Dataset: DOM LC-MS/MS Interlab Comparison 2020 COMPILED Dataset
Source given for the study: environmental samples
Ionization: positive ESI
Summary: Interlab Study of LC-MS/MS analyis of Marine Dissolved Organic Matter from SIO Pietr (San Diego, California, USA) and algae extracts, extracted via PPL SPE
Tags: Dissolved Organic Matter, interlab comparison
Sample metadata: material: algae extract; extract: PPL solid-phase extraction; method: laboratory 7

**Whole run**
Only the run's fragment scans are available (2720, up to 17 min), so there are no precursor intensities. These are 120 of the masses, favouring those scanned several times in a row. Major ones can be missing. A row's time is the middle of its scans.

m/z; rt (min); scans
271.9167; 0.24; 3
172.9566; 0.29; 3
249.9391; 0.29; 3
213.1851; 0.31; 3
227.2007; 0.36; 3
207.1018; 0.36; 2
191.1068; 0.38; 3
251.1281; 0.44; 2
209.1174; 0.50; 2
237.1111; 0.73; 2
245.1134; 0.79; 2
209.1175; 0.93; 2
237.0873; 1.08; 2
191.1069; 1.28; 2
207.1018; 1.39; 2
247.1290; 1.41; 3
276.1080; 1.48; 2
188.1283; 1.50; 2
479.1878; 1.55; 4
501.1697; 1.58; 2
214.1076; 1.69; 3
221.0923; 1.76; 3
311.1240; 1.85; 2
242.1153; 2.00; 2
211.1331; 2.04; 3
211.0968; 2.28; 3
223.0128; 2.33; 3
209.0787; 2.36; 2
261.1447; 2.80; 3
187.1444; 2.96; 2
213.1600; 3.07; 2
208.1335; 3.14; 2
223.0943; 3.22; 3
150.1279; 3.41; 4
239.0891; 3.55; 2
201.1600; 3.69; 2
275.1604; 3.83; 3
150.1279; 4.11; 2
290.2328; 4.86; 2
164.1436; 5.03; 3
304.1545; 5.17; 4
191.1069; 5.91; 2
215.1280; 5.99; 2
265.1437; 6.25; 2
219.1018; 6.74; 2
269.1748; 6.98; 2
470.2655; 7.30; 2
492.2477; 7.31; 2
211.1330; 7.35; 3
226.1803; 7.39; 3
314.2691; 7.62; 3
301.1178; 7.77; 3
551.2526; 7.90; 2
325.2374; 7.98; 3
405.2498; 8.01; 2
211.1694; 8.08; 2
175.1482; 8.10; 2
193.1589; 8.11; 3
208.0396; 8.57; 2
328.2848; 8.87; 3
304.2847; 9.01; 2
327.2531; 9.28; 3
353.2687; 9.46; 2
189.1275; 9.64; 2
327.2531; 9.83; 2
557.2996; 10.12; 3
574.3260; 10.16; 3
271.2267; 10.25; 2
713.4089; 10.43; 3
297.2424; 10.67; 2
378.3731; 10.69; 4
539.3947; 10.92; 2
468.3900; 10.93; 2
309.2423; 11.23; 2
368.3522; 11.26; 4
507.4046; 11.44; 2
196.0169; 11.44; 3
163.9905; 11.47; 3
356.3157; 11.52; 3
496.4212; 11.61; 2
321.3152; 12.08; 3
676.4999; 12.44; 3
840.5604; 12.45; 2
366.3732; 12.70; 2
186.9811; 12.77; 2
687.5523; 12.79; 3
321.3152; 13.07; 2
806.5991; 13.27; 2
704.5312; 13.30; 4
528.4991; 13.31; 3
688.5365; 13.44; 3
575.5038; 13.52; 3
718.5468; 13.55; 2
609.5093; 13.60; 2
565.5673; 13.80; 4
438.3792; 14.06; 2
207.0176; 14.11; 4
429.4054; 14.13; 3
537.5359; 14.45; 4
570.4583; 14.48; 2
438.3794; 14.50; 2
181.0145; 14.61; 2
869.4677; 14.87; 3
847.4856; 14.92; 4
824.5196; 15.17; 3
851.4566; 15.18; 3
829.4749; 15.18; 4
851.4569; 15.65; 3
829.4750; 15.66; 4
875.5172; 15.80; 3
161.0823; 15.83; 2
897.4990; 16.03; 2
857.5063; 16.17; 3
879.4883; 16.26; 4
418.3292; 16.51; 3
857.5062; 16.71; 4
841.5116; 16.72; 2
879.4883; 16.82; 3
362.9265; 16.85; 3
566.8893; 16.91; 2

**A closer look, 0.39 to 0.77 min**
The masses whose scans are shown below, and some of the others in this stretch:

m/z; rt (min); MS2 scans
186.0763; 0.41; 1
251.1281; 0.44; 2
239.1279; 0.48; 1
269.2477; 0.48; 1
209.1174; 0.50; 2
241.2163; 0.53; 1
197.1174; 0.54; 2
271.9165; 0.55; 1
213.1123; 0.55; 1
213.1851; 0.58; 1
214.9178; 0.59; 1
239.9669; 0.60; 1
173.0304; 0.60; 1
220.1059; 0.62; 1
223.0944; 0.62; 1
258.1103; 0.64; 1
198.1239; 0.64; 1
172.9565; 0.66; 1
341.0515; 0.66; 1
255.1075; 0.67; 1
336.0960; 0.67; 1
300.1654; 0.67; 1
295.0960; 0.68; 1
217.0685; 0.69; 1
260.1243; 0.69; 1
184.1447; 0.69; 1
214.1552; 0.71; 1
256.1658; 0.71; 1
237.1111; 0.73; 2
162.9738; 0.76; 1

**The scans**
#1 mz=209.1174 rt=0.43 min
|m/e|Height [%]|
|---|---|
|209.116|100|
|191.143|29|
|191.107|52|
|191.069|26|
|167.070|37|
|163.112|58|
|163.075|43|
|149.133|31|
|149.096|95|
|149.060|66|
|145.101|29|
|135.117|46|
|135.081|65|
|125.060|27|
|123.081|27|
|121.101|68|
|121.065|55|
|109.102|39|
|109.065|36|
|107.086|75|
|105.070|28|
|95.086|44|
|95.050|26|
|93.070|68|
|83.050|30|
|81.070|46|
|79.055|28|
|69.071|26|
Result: Ion formula C12H17O3+; adduct and structure open. (p = 0.99).
Peaks:
209.116: precursor
191.107: C12H15O2+ loss of H2O
167.070: C9H11O3+ loss of C3H6
163.112: C11H15O+ loss of CH2O2
163.075: C10H11O2+ loss of C2H6O
149.096: C10H13O+ loss of C2H4O2
149.060: C9H9O2+ loss of C3H8O
145.101: C11H13+ loss of CH2O2 + H2O
135.117: C10H15+ loss of C2H2O3
135.081: C9H11O+ loss of C3H6O2
125.060: C7H9O2+ loss of C5H8O
123.081: C8H11O+ loss of C4H6O2
121.101: C9H13+ loss of C3H4O3
121.065: C8H9O+ loss of C4H8O2
109.102: C8H13+
109.065: C7H9O+
107.086: C8H11+
105.070: C8H9+
95.086: C7H11+
95.050: C6H7O+
93.070: C7H9+
83.050: C5H7O+
81.070: C6H9+
79.055: C6H7+
69.071: C5H9+

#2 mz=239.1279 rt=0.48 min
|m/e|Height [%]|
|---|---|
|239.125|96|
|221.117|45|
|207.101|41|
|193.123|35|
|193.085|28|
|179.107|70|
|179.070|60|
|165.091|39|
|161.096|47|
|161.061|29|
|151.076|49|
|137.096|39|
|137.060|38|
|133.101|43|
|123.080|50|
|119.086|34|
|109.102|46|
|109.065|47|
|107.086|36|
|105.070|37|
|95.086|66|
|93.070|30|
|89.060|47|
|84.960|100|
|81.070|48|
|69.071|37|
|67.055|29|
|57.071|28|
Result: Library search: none. No confident formula. Precursor loses CH2O2 to 193.123, C2H4O2 to 179.107, C5H8O4 to 107.086, C6H10O4 to 93.070. Fragments with one fitting formula: 137.096 C9H13O+, 133.101 C10H13+, 123.080 C8H11O+, 119.086 C9H11+, 109.102 C8H13+, 109.065 C7H9O+, 107.086 C8H11+, 105.070 C8H9+, 95.086 C7H11+, 93.070 C7H9+, 89.060 C4H9O2+, 81.070 C6H9+, 69.071 C5H9+, 67.055 C5H7+.

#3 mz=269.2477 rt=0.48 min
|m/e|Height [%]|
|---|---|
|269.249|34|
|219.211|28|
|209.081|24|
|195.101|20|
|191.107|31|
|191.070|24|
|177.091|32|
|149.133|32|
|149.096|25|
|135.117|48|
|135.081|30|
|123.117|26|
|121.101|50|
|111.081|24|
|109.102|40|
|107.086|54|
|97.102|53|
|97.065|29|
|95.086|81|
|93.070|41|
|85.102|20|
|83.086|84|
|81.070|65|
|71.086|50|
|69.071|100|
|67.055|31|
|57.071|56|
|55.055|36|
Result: Ion formula C17H33O2+; adduct and structure open. (p = 1.00).
Peaks:
269.249: precursor
219.211: C16H27+
135.117: C10H15+
123.117: C9H15+
121.101: C9H13+
111.081: C7H11O+
109.102: C8H13+
107.086: C8H11+
97.102: C7H13+
97.065: C6H9O+
95.086: C7H11+
93.070: C7H9+
85.102: C6H13+
83.086: C6H11+
81.070: C6H9+
71.086: C5H11+
69.071: C5H9+
67.055: C5H7+
57.071: C4H9+
55.055: C4H7+

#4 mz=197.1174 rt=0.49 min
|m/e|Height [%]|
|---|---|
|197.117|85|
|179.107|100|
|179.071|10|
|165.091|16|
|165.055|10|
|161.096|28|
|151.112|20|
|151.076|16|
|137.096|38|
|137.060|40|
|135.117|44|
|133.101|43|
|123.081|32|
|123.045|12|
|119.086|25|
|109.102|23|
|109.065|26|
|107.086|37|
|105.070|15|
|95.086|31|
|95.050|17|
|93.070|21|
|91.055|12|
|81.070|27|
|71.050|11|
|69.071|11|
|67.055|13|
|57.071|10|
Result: Likely Loliolide, CC1(C)CC(O)CC2(C)OC(=O)C=C12 (C11H16O3, [M+H]+). (p = 0.81).
Ranked candidates for C11H16O3 [M+H]+:
Loliolide, CC1(C)CC(O)CC2(C)OC(=O)C=C12 0.81
other 0.19
Peaks:
197.117: precursor
179.107: C11H15O2+ loss of H2O
165.091: C10H13O2+ loss of CH4O
161.096: C11H13O+ loss of 2 H2O
151.112: C10H15O+ loss of CH2O2
151.076: C9H11O2+ loss of C2H6O
137.096: C9H13O+ loss of C2H4O2
137.060: C8H9O2+ loss of C3H8O
135.117: C10H15+ loss of CH2O3
133.101: C10H13+ loss of CH2O2 + H2O
123.081: C8H11O+ loss of C3H6O2
123.045: C7H7O2+ loss of C4H10O
119.086: C9H11+ loss of C2H6O3
109.102: C8H13+ loss of C3H4O3
109.065: C7H9O+ loss of C4H8O2
107.086: C8H11+ loss of C3H6O3
105.070: C8H9+ loss of C3H8O3
95.086: C7H11+
95.050: C6H7O+
93.070: C7H9+
91.055: C7H7+
81.070: C6H9+
71.050: C4H7O+
69.071: C5H9+
67.055: C5H7+
57.071: C4H9+

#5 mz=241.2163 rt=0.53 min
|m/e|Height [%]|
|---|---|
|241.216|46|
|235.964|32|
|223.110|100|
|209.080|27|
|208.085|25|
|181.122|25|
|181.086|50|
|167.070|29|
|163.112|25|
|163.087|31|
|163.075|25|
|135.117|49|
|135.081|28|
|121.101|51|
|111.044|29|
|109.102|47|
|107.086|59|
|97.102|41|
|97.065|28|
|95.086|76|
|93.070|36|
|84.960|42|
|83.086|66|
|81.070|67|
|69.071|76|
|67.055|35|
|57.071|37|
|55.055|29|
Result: C15H29O2+; most likely C15H28O2 as [M+H]+. No structure assigned. (p = 0.87).
Peaks:
241.216: precursor
121.101: C9H13+
109.102: C8H13+
107.086: C8H11+
97.102: C7H13+
97.065: C6H9O+
95.086: C7H11+
93.070: C7H9+
83.086: C6H11+
81.070: C6H9+
69.071: C5H9+
67.055: C5H7+
57.071: C4H9+
55.055: C4H7+

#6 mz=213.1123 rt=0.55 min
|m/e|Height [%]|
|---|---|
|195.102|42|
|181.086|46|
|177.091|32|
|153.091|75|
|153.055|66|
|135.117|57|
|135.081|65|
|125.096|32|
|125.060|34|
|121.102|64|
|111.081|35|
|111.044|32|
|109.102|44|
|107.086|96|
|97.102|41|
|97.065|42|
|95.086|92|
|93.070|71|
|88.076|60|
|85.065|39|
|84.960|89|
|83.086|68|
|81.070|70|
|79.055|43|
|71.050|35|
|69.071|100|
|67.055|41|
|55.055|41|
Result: C11H17O4+; most likely C11H16O4 as [M+H]+. No structure assigned. (p = 0.84).
Peaks:
195.102: C11H15O3+ loss of H2O
181.086: C10H13O3+ loss of CH4O
177.091: C11H13O2+ loss of 2 H2O
153.091: C9H13O2+ loss of C2H4O2
153.055: C8H9O3+ loss of C3H8O
135.117: C10H15+ loss of CH2O4
135.081: C9H11O+ loss of C2H6O3
125.096: C8H13O+ loss of C3H4O3
125.060: C7H9O2+ loss of C4H8O2
121.102: C9H13+ loss of C2H4O4
111.081: C7H11O+
111.044: C6H7O2+
109.102: C8H13+
107.086: C8H11+
97.102: C7H13+
97.065: C6H9O+
95.086: C7H11+
93.070: C7H9+
85.065: C5H9O+
83.086: C6H11+
81.070: C6H9+
79.055: C6H7+
71.050: C4H7O+
69.071: C5H9+
67.055: C5H7+
55.055: C4H7+

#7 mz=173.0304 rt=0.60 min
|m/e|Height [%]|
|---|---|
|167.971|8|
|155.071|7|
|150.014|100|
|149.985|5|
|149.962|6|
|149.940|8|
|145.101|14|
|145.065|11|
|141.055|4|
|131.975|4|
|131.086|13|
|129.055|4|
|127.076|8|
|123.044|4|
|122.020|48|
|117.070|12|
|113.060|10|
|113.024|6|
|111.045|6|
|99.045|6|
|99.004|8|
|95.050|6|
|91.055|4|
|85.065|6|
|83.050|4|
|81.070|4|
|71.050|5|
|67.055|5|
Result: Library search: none. No confident formula. Fragments with one fitting formula: 113.024 C5H5O3+, 99.045 C5H7O2+.

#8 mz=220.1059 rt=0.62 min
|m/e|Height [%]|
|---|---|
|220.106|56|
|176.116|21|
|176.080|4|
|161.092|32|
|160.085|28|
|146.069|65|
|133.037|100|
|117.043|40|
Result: C9H15N3NaO2+; most likely C9H15N3O2 as [M+Na]+. No structure assigned. (p = 0.99).
Ranked candidates for C9H15N3O2 [M+Na]+:
Hercynine, C[N+](C)(C)C(Cc1cnc[nH]1)C(=O)[O-] 0.35
2-[ethyl(methyl)amino]-3-(1H-imidazol-5-yl)propanoic acid, CCN(C)C(Cc1cnc[nH]1)C(=O)O 0.10
other 0.55
Peaks:
220.106: precursor
176.116: C8H15N3Na+ loss of CO2
176.080: C7H11N3NaO+ loss of C2H4O
160.085: C7H11N3Na+ loss of C2H4O2
146.069: C6H9N3Na+ loss of C3H6O2
133.037: C5H6N2NaO+ loss of C4H9NO
117.043: C5H6N2Na+

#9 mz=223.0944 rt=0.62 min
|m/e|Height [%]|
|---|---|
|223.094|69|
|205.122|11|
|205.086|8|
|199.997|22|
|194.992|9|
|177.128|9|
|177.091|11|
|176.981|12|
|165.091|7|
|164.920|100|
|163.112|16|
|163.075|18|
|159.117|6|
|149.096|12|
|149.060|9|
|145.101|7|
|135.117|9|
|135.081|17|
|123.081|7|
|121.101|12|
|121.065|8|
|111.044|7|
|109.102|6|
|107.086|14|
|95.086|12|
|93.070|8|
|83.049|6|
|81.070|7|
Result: Ion formula probably C10H16NaO4+. This spectrum alone may not be enough to confirm it.

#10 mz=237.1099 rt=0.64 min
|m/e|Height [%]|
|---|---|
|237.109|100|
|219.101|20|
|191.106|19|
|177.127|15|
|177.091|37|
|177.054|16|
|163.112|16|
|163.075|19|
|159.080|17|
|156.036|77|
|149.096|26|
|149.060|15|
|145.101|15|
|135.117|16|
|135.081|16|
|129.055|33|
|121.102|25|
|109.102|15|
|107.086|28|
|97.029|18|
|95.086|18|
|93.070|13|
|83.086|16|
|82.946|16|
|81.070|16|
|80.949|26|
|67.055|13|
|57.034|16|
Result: Ion formula C11H18NaO4+; adduct and structure open. Another ion of the same compound would help confirm this. (p = 0.96).
Peaks:
237.109: precursor
219.101: C11H16NaO3+ loss of H2O
177.091: C11H13O2+
163.112: C11H15O+
163.075: C10H11O2+
159.080: C11H11O+
149.096: C10H13O+
149.060: C9H9O2+
145.101: C11H13+
135.117: C10H15+
135.081: C9H11O+
129.055: C6H9O3+
121.102: C9H13+
109.102: C8H13+
107.086: C8H11+
97.029: C5H5O2+
95.086: C7H11+
93.070: C7H9+
83.086: C6H11+
81.070: C6H9+
67.055: C5H7+
57.034: C3H5O+

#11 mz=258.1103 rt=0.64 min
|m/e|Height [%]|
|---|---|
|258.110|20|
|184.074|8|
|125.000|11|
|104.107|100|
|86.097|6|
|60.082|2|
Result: Putatively Glycero-3-phosphocholine (C8H21NO6P, [M]+): C[N+](C)(C)CCOP(=O)(O)OCC(O)CO No standard was run, so an isomer is possible.
Peaks:
258.110: precursor
184.074: C5H15NO4P+ loss of C3H6O2
125.000: C2H6O4P+
104.107: C5H14NO+
86.097: C5H12N+
60.082: C3H10N+

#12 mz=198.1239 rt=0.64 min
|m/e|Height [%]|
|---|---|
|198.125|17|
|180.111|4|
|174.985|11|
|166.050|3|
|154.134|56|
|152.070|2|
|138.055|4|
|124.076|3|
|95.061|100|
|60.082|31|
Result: Appears at about the same time as scan 8, and together they fit one molecule, C9H15N3O2, as [M+Na]+ there and [M+H]+ here. [M+H]+ of C9H15N3O2; best candidate, uncertain: Hercynine, C[N+](C)(C)C(Cc1cnc[nH]1)C(=O)[O-]. (p = 0.70).
Ranked candidates for C9H15N3O2 [M+H]+:
Hercynine, C[N+](C)(C)C(Cc1cnc[nH]1)C(=O)[O-] 0.70
other 0.30
Peaks:
198.125: precursor
154.134: C8H16N3+ loss of CO2
95.061: C5H7N2+
60.082: C3H10N+

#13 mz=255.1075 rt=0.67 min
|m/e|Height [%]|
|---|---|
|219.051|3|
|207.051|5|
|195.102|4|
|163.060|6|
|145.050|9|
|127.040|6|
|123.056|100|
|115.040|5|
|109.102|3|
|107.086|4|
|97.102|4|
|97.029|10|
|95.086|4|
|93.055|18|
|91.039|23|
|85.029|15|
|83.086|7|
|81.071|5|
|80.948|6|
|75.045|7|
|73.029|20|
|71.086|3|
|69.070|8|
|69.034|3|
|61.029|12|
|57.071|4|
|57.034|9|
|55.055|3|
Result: C9H19O8+; most likely C9H18O8 as [M+H]+. No structure assigned. Much of the strong signal is not assigned to this ion.

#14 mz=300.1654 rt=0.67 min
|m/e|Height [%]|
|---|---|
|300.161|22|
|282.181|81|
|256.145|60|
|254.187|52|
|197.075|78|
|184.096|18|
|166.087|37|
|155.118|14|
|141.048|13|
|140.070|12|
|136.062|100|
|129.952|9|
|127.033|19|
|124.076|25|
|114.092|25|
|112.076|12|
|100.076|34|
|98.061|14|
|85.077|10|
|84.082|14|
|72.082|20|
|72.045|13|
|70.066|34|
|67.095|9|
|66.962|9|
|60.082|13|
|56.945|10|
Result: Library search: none. No confident formula. Fragments with one fitting formula: 155.118 C8H15N2O+, 136.062 C5H6N5+, 112.076 C6H10NO+, 100.076 C5H10NO+, 98.061 C5H8NO+, 70.066 C4H8N+.

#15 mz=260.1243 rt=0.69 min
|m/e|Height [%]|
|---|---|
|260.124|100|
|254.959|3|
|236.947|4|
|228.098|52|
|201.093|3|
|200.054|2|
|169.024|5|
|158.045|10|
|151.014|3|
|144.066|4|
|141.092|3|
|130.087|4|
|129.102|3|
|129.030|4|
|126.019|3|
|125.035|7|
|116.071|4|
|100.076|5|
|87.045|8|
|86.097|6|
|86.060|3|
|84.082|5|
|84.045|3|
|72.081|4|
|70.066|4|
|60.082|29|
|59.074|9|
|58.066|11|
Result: Ion formula probably C10H18N3O5+. This spectrum alone may not be enough to confirm it. (p = 0.76).
Peaks:
260.124: precursor
228.098: C9H14N3O4+ loss of CH4O
158.045: C6H8NO4+
144.066: C6H10NO3+
141.092: C8H13O2+
130.087: C6H12NO2+
129.102: C6H13N2O+
129.030: C4H5N2O3+
126.019: C5H4NO3+
125.035: C5H5N2O2+
116.071: C5H10NO2+
100.076: C5H10NO+
87.045: C4H7O2+
86.097: C5H12N+
86.060: C4H8NO+
84.082: C5H10N+
84.045: C4H6NO+
72.081: C4H10N+
70.066: C4H8N+
60.082: C3H10N+
58.066: C3H8N+

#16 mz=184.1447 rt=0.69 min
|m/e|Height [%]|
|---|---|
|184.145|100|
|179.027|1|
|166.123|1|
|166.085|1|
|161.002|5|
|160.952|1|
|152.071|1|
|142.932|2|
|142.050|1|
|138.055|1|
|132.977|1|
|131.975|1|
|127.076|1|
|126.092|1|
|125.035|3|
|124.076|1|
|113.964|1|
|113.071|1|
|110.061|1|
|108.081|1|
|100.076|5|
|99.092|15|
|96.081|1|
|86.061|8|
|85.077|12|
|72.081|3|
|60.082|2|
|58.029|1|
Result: Ion formula probably C9H18N3O+. This spectrum alone may not be enough to confirm it. (p = 0.83).
Peaks:
184.145: precursor
124.076: C7H10NO+ loss of C2H8N2
113.071: C5H9N2O+ loss of C4H9N
110.061: C6H8NO+ loss of C3H10N2
108.081: C7H10N+ loss of C2H8N2O
100.076: C5H10NO+ loss of C4H8N2
99.092: C5H11N2+ loss of C4H7NO
86.061: C4H8NO+ loss of C5H10N2
85.077: C4H9N2+ loss of C5H9NO
72.081: C4H10N+
60.082: C3H10N+
58.029: C2H4NO+

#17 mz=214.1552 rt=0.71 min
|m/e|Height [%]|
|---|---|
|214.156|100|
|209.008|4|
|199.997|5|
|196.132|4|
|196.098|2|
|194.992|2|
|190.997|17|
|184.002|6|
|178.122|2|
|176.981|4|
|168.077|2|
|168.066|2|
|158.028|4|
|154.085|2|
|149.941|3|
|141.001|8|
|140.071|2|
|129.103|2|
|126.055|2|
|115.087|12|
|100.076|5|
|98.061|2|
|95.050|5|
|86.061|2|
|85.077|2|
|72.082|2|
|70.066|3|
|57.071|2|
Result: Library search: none. No confident formula. Fragments with one fitting formula: 140.071 C7H10NO2+, 129.103 C6H13N2O+, 126.055 C6H8NO2+, 115.087 C5H11N2O+, 100.076 C5H10NO+, 98.061 C5H8NO+, 95.050 C6H7O+, 86.061 C4H8NO+, 85.077 C4H9N2+, 70.066 C4H8N+.

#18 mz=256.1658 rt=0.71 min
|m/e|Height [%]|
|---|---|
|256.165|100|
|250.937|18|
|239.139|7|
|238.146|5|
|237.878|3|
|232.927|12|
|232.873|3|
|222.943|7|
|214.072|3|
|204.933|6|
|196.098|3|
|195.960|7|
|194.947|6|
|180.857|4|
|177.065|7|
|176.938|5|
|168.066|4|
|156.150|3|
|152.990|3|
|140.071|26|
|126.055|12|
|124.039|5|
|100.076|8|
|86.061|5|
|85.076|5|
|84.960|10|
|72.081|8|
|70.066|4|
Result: Ion formula probably C12H22N3O3+. This spectrum alone may not be enough to confirm it.

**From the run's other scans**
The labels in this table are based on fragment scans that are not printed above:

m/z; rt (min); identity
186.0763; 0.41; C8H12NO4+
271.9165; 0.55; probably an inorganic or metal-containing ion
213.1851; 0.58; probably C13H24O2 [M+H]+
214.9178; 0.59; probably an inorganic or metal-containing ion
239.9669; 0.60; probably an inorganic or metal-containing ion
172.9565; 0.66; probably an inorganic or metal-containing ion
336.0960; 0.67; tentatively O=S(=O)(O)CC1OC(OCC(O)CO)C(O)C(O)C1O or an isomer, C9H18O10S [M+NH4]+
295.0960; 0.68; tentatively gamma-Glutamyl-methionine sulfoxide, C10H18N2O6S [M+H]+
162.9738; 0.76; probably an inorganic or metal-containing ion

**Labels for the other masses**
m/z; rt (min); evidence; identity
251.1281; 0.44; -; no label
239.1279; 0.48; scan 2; no label
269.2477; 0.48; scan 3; C17H33O2+
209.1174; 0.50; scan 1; C12H17O3+
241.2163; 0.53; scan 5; probably C15H28O2 [M+H]+
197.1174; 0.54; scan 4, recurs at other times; likely Loliolide, C11H16O3 [M+H]+ (perhaps background, or a peak's tail)
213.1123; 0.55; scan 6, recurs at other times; probably C11H16O4 [M+H]+ (perhaps background, or a peak's tail)
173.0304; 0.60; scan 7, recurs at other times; no label (perhaps background, or a peak's tail)
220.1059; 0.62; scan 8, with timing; probably [M+Na]+ of the molecule that gives 198.1239 (tentatively Hercynine)
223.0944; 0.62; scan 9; tentatively C10H16NaO4+
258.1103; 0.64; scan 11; putatively Glycero-3-phosphocholine, C8H21NO6P [M]+
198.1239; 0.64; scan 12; tentatively Hercynine, C9H15N3O2 [M+H]+
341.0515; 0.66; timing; probably [M+Na]+ of the molecule that gives 336.0960 (tentatively O=S(=O)(O)CC1OC(OCC(O)CO)C(O)C(O)C1O or an isomer)
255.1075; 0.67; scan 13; probably C9H18O8 [M+H]+ (the spectrum may be mixed)
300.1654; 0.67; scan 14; no label
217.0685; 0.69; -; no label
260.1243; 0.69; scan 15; tentatively C10H18N3O5+
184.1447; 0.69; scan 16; tentatively C9H18N3O+
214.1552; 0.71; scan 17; no label
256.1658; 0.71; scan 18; tentatively C12H22N3O3+
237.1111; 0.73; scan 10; probably C11H18NaO4+

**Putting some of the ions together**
- At 0.64 min, 2 masses probably come from one molecule, tentatively Hercynine (C9H15N3O2): 198.1239 [M+H]+ and 220.1059 [M+Na]+.
- At 0.67 min, 2 masses probably come from one molecule, tentatively O=S(=O)(O)CC1OC(OCC(O)CO)C(O)C(O)C1O or an isomer (C9H18O10S): 336.0960 [M+NH4]+ and 341.0515 [M+Na]+.